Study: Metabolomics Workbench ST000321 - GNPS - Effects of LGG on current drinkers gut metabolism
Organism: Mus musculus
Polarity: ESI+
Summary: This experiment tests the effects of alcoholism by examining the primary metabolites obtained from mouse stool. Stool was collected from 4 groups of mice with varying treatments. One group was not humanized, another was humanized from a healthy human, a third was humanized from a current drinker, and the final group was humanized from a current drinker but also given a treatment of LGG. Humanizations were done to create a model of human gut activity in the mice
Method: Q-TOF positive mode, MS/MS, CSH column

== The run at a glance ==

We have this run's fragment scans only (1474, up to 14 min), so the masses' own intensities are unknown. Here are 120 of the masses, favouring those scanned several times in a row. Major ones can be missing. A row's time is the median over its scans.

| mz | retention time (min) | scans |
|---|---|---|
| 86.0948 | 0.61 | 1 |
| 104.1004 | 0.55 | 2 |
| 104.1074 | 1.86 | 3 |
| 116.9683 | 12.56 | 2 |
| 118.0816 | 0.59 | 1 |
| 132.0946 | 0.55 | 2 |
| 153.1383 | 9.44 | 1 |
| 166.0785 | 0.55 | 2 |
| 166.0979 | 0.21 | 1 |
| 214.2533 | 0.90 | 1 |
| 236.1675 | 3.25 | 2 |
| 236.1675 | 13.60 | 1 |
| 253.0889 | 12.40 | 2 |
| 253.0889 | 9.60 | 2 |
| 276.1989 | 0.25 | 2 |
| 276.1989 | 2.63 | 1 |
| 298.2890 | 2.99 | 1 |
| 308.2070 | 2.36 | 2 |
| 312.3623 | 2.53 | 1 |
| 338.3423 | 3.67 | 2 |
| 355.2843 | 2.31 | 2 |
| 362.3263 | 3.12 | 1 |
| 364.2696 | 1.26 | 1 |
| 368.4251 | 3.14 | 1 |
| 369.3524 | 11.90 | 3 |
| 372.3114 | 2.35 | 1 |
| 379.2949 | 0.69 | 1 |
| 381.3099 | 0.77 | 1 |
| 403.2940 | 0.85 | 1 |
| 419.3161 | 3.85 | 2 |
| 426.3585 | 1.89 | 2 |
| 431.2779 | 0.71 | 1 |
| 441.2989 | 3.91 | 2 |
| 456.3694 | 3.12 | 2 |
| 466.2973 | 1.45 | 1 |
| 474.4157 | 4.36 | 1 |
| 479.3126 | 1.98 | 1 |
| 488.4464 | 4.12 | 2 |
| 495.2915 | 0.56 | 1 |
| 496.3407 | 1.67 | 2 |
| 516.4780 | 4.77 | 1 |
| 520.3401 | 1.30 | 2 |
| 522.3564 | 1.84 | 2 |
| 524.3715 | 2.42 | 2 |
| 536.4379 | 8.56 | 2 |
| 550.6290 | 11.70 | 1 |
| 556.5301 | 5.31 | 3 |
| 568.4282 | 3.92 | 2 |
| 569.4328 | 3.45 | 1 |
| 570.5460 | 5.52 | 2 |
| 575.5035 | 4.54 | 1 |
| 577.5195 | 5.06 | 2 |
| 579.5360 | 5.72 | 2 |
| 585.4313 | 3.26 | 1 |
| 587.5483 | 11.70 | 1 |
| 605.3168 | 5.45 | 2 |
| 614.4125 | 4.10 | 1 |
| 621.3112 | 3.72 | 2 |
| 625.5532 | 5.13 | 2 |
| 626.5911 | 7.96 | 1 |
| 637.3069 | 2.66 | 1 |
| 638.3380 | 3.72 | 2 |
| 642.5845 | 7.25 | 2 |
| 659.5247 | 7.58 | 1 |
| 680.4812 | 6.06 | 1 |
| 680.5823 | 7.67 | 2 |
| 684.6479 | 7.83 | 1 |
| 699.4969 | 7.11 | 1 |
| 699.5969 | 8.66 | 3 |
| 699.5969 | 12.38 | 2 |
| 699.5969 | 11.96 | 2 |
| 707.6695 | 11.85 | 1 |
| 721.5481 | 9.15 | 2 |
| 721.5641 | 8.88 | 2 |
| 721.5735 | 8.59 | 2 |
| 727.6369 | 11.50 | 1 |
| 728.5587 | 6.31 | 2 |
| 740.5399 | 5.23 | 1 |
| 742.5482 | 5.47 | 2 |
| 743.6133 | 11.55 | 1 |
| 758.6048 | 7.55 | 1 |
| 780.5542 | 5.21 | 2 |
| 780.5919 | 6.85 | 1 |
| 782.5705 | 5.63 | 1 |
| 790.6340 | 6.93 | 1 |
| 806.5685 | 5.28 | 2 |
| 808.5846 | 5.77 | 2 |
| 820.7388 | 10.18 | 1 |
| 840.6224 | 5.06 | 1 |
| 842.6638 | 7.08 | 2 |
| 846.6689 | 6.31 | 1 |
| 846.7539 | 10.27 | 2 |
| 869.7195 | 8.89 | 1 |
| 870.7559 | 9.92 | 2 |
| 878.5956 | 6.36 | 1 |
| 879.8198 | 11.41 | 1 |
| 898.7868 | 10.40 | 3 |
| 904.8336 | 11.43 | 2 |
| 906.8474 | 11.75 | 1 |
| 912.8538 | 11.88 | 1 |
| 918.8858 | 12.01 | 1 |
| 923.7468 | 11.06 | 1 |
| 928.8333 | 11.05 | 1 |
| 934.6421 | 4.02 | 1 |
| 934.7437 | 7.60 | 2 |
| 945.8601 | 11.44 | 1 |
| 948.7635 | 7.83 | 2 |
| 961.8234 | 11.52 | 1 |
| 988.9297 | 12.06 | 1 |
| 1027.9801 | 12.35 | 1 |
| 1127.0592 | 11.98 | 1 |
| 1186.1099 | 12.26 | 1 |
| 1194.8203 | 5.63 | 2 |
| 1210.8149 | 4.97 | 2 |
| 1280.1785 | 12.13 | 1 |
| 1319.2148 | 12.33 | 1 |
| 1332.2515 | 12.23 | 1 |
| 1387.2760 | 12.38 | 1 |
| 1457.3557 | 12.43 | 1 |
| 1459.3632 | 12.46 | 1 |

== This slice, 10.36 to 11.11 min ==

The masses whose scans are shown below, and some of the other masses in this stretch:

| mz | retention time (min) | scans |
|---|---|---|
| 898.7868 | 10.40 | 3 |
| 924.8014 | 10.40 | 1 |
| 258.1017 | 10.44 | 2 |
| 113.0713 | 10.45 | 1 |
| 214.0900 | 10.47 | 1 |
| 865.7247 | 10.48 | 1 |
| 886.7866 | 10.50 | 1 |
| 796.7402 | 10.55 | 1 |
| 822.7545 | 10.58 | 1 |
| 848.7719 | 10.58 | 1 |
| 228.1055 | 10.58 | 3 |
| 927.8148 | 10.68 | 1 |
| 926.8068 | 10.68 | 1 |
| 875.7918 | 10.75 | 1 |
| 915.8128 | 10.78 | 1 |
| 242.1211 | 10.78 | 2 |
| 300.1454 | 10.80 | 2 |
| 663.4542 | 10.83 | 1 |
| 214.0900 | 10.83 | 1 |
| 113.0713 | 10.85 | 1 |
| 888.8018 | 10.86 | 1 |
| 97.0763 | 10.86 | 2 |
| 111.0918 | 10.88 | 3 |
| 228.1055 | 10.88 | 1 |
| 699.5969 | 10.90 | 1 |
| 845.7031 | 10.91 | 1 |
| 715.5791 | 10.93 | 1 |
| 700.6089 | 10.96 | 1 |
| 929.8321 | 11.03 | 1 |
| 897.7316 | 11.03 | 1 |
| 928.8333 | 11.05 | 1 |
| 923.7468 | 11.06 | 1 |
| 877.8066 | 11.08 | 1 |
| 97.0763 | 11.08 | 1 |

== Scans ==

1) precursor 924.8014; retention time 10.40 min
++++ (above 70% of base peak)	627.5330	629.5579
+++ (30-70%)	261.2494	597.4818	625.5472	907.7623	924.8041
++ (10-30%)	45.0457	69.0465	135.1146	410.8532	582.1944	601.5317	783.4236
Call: The ion is C59H106NO6+.

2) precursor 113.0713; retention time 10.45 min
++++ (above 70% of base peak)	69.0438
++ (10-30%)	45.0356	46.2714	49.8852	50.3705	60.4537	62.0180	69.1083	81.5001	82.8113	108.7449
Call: Tentative composition C5H9N2O+. Some main peaks are unassigned, so the spectrum may be mixed.

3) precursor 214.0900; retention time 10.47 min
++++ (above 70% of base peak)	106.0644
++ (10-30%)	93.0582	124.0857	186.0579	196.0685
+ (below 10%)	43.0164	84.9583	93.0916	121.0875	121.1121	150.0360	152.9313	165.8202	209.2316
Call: Tentative composition C10H16NO2S+. The call may need more than this one scan. Confidence 0.81.
Structure candidates for C10H15NO2S [M+H]+, most likely first:
- 0.12 N-phenyl-N-propylmethanesulfonamide, CCCN(c1ccccc1)S(C)(=O)=O
- 0.88 none of these
Peak formulas, by exact mass:
- 106.0644 C7H8N+
- 150.0360 C8H8NS+
- 186.0579 C8H12NO2S+ (loss of C2H4)

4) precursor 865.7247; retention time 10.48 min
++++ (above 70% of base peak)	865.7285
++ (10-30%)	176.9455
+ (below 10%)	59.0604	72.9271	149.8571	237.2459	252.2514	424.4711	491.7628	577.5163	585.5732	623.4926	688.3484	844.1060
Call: The ion is C54H98NaO6+. Another ion of the same compound would help confirm this.

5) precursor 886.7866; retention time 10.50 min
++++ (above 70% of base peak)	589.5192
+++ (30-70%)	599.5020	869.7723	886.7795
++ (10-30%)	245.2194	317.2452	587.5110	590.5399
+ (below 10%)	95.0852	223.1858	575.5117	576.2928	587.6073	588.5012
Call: Lipid: TG 53:4 (C56H100O6, [M+NH4]+).
Peak formulas, by exact mass:
- 95.0852 C7H11+
- 589.5192 C38H69O4+
- 599.5020 C39H67O4+
- 886.7795 C56H104NO6+ precursor

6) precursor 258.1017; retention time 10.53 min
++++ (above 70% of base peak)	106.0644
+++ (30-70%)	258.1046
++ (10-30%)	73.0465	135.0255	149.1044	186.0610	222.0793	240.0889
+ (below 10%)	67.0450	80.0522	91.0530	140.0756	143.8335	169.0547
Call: Precursor loses 2 H2O to 222.0793. Fragments with one fitting formula: 106.0644 C7H8N+.

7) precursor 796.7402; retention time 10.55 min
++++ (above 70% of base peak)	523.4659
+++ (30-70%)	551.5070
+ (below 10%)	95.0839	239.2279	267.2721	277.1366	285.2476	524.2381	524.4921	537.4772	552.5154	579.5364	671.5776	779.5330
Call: The ion is C49H98NO6+. Some main peaks are unassigned, so the spectrum may be mixed.

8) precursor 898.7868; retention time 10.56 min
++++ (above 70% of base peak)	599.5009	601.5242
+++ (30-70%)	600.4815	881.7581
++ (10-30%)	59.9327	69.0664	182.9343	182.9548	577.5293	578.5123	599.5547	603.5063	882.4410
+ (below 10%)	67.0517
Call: The ion is C57H104NO6+. Confidence 1.00. Class: Glycerolipids.
Peak formulas, by exact mass:
- 578.5123 C36H68NO4+
- 599.5009 C39H67O4+
- 881.7581 C57H101O6+ (loss of NH3)

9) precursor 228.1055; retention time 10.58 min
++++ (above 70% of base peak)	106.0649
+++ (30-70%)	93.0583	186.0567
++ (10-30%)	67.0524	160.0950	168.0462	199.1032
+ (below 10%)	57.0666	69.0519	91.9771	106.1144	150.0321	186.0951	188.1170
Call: Tentative composition C11H18NO2S+. The call may need more than this one scan.

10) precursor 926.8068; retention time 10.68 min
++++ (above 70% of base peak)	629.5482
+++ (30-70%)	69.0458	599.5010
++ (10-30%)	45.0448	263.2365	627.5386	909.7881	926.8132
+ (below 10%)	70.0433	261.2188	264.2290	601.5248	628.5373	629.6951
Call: Tentative composition C59H106NO6+.

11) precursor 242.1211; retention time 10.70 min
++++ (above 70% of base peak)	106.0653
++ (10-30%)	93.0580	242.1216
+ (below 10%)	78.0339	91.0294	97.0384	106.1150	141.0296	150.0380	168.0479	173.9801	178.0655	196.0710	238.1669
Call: C12H20NO2S+; most likely C12H19NO2S as [M+H]+. No structure assigned. This scan alone may not settle the call. Confidence 0.90.
Peak formulas, by exact mass:
- 93.0580 C6H7N+•
- 106.0653 C7H8N+
- 168.0479 C8H10NOS+ (loss of C4H10O)
- 242.1216 C12H20NO2S+ precursor

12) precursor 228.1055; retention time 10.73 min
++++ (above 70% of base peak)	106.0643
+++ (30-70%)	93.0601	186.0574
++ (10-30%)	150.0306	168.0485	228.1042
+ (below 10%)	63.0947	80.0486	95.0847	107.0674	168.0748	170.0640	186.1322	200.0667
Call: Tentative composition C11H18NO2S+. The call may need more than this one scan. Confidence 0.79.
Peak formulas, by exact mass:
- 80.0486 C5H6N+
- 95.0847 C7H11+
- 106.0643 C7H8N+
- 170.0640 C8H12NOS+ (loss of C3H6O)
- 186.0574 C8H12NO2S+ (loss of C3H6)
- 228.1042 C11H18NO2S+ precursor

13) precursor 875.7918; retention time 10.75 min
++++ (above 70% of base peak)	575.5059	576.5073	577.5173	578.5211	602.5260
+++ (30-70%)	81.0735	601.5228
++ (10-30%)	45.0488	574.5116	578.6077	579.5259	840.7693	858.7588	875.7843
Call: The ion is C55H104NO6+. The selected precursor is its M+1 isotope peak.

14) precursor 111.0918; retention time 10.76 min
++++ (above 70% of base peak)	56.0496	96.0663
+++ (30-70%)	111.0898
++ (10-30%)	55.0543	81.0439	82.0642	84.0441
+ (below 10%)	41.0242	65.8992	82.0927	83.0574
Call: The ion is C6H11N2+. Confidence 1.00. Class: Azoles.
Peak formulas, by exact mass:
- 55.0543 C4H7+ (loss of C2H4N2)
- 56.0496 C3H6N+ (loss of C3H5N)
- 81.0439 C4H5N2+ (loss of C2H6)
- 82.0642 C5H8N+ (loss of CH3N)

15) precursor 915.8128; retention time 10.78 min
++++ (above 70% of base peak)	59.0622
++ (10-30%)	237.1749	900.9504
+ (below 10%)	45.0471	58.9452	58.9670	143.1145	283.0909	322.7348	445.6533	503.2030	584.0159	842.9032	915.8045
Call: The ion is C57H107N2O6+. Another ion of the same compound would help confirm this. Some main peaks are unassigned, so the spectrum may be mixed.

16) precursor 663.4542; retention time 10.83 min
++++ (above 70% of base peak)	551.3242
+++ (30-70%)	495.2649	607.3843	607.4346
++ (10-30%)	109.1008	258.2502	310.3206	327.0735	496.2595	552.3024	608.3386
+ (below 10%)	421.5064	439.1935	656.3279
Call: The ion is C42H64O4P+.

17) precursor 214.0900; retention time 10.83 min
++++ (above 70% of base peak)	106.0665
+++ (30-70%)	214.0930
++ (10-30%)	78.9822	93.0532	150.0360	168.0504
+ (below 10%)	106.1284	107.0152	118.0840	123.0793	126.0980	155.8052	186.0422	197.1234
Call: The ion is C10H16NO2S+. This scan alone may not settle the call.

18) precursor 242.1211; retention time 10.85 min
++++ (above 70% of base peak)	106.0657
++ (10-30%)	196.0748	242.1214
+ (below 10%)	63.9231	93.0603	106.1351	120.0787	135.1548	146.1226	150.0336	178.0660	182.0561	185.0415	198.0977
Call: C12H20NO2S+; most likely C12H19NO2S as [M+H]+. No structure assigned. This scan alone may not settle the call. Confidence 0.90.
Peak formulas, by exact mass:
- 106.0657 C7H8N+
- 242.1214 C12H20NO2S+ precursor

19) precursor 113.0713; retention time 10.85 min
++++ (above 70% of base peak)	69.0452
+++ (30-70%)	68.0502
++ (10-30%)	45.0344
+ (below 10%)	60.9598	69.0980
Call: C5H9N2O+; most likely C5H8N2O as [M+H]+. No structure assigned. Confidence 0.90.
Structure candidates for C5H8N2O [M+H]+, most likely first:
- 0.38 OCCn1ccnc1
- 0.03 1-(1-hydroxyethyl)aziridine-2-carbonitrile, CC(O)N1CC1C#N
- 0.59 none of these
Peak formulas, by exact mass:
- 68.0502 C4H6N+ (loss of CH3NO)
- 69.0452 C3H5N2+ (loss of C2H4O)

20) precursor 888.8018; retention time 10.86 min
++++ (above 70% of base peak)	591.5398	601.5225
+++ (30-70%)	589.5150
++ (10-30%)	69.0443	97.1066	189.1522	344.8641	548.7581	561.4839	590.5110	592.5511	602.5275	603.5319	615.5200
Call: The ion is C56H106NO6+.

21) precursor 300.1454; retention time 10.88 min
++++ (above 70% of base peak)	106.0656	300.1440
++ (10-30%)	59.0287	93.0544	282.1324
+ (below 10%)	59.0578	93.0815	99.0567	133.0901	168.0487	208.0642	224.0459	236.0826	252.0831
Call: Ranked ion formulas (unconfirmed): C14H22NO6+, score 0.76. Top candidate: [M+H]+ of C14H21NO6. If C14H22NO6+: fragment formulas: 282.1324 C14H20NO5+, 106.0656 C7H8N+, 93.0544 C3H9O3+.

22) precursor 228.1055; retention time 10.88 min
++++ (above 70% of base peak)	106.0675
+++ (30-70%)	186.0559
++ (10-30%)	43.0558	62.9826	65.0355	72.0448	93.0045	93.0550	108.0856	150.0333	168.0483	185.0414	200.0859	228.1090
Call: Tentative composition C11H18NO2S+. Confidence 0.55.
Peak formulas, by exact mass:
- 72.0448 C3H6NO+
- 106.0675 C4H12NS+
- 168.0483 C8H10NOS+ (loss of C3H8O)

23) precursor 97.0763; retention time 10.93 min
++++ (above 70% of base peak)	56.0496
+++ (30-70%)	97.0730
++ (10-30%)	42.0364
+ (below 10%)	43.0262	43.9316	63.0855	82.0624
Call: The ion is C5H9N2+. This scan alone may not settle the call. Confidence 0.97.
Peak formulas, by exact mass:
- 56.0496 C3H6N+ (loss of C2H3N)

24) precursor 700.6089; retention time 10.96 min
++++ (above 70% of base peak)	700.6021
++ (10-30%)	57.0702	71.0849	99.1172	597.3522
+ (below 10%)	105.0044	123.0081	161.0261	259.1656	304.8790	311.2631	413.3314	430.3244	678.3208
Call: Fragments with one fitting formula: 99.1172 C7H15+, 71.0849 C5H11+, 57.0702 C4H9+.

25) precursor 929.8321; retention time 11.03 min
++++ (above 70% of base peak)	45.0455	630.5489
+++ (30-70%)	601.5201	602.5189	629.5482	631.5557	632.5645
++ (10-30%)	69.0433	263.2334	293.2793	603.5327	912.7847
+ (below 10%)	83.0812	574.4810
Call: The ion is C59H110NO6+. The selected precursor is its M+1 isotope peak.

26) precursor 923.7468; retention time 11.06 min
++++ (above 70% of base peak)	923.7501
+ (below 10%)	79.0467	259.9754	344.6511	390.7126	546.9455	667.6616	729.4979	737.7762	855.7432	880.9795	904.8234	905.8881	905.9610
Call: The ion is C57H104KO6+. Another ion of the same compound would help confirm this.

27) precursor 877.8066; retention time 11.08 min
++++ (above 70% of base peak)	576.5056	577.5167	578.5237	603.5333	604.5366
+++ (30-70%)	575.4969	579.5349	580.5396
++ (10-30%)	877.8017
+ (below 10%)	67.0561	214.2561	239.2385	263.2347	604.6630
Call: Tentative composition C55H106NO6+. The selected precursor is its M+1 isotope peak. Confidence 0.71.

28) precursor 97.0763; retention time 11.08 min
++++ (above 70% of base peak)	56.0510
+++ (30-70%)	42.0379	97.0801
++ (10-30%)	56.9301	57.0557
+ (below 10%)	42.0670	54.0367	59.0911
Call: The ion is C5H9N2+. This scan alone may not settle the call. Some main peaks are unassigned, so the spectrum may be mixed.

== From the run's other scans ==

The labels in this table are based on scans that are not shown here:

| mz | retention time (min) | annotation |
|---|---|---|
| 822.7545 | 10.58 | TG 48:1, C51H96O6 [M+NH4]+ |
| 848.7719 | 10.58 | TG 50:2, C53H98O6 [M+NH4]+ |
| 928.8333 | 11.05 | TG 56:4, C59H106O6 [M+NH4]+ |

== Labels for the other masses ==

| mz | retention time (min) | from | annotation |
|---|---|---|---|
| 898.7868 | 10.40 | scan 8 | C57H104NO6+ |
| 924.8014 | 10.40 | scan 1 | probably C59H106NO6+ |
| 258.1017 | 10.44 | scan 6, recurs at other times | no label (perhaps background, or a peak's tail) |
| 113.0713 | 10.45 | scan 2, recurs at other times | tentatively C5H9N2O+ (the spectrum may be mixed) (perhaps background, or a peak's tail) |
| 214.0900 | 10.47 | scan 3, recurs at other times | tentatively C10H16NO2S+ (perhaps background, or a peak's tail) |
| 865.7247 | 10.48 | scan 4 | probably C54H98NaO6+ |
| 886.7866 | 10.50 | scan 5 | TG 53:4, C56H100O6 [M+NH4]+ |
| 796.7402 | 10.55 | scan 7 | probably C49H98NO6+ (the spectrum may be mixed) |
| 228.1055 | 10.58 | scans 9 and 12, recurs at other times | tentatively C11H18NO2S+ (perhaps background, or a peak's tail) |
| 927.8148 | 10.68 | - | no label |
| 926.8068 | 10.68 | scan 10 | perhaps an isotope peak of C59H106NO6+ |
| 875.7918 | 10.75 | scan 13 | perhaps an isotope peak of C55H104NO6+ |
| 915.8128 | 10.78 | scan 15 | probably C57H107N2O6+ (the spectrum may be mixed) |
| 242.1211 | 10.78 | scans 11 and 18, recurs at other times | probably C12H19NO2S [M+H]+ (perhaps background, or a peak's tail) |
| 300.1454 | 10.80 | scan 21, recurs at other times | no label (perhaps background, or a peak's tail) |
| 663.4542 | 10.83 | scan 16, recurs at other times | probably C42H64O4P+ (perhaps background, or a peak's tail) |
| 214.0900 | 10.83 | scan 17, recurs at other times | probably C10H16NO2S+ (perhaps background, or a peak's tail) |
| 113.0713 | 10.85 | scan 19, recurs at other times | probably C5H8N2O [M+H]+ (perhaps background, or a peak's tail) |
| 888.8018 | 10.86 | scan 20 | probably C56H106NO6+ |
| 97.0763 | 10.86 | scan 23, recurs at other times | probably C5H9N2+ (perhaps background, or a peak's tail) |
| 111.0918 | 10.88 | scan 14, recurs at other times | C6H11N2+ (perhaps background, or a peak's tail) |
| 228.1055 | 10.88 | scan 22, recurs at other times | tentatively C11H18NO2S+ (perhaps background, or a peak's tail) |
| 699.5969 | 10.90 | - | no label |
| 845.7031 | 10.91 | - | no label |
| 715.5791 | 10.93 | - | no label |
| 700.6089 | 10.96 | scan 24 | no label |
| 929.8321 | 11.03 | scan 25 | perhaps an isotope peak of C59H110NO6+ |
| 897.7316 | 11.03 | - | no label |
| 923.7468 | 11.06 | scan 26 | probably C57H104KO6+ |
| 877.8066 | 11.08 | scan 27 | perhaps an isotope peak of C55H106NO6+ |
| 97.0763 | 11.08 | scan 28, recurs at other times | probably C5H9N2+ (the spectrum may be mixed) (perhaps background, or a peak's tail) |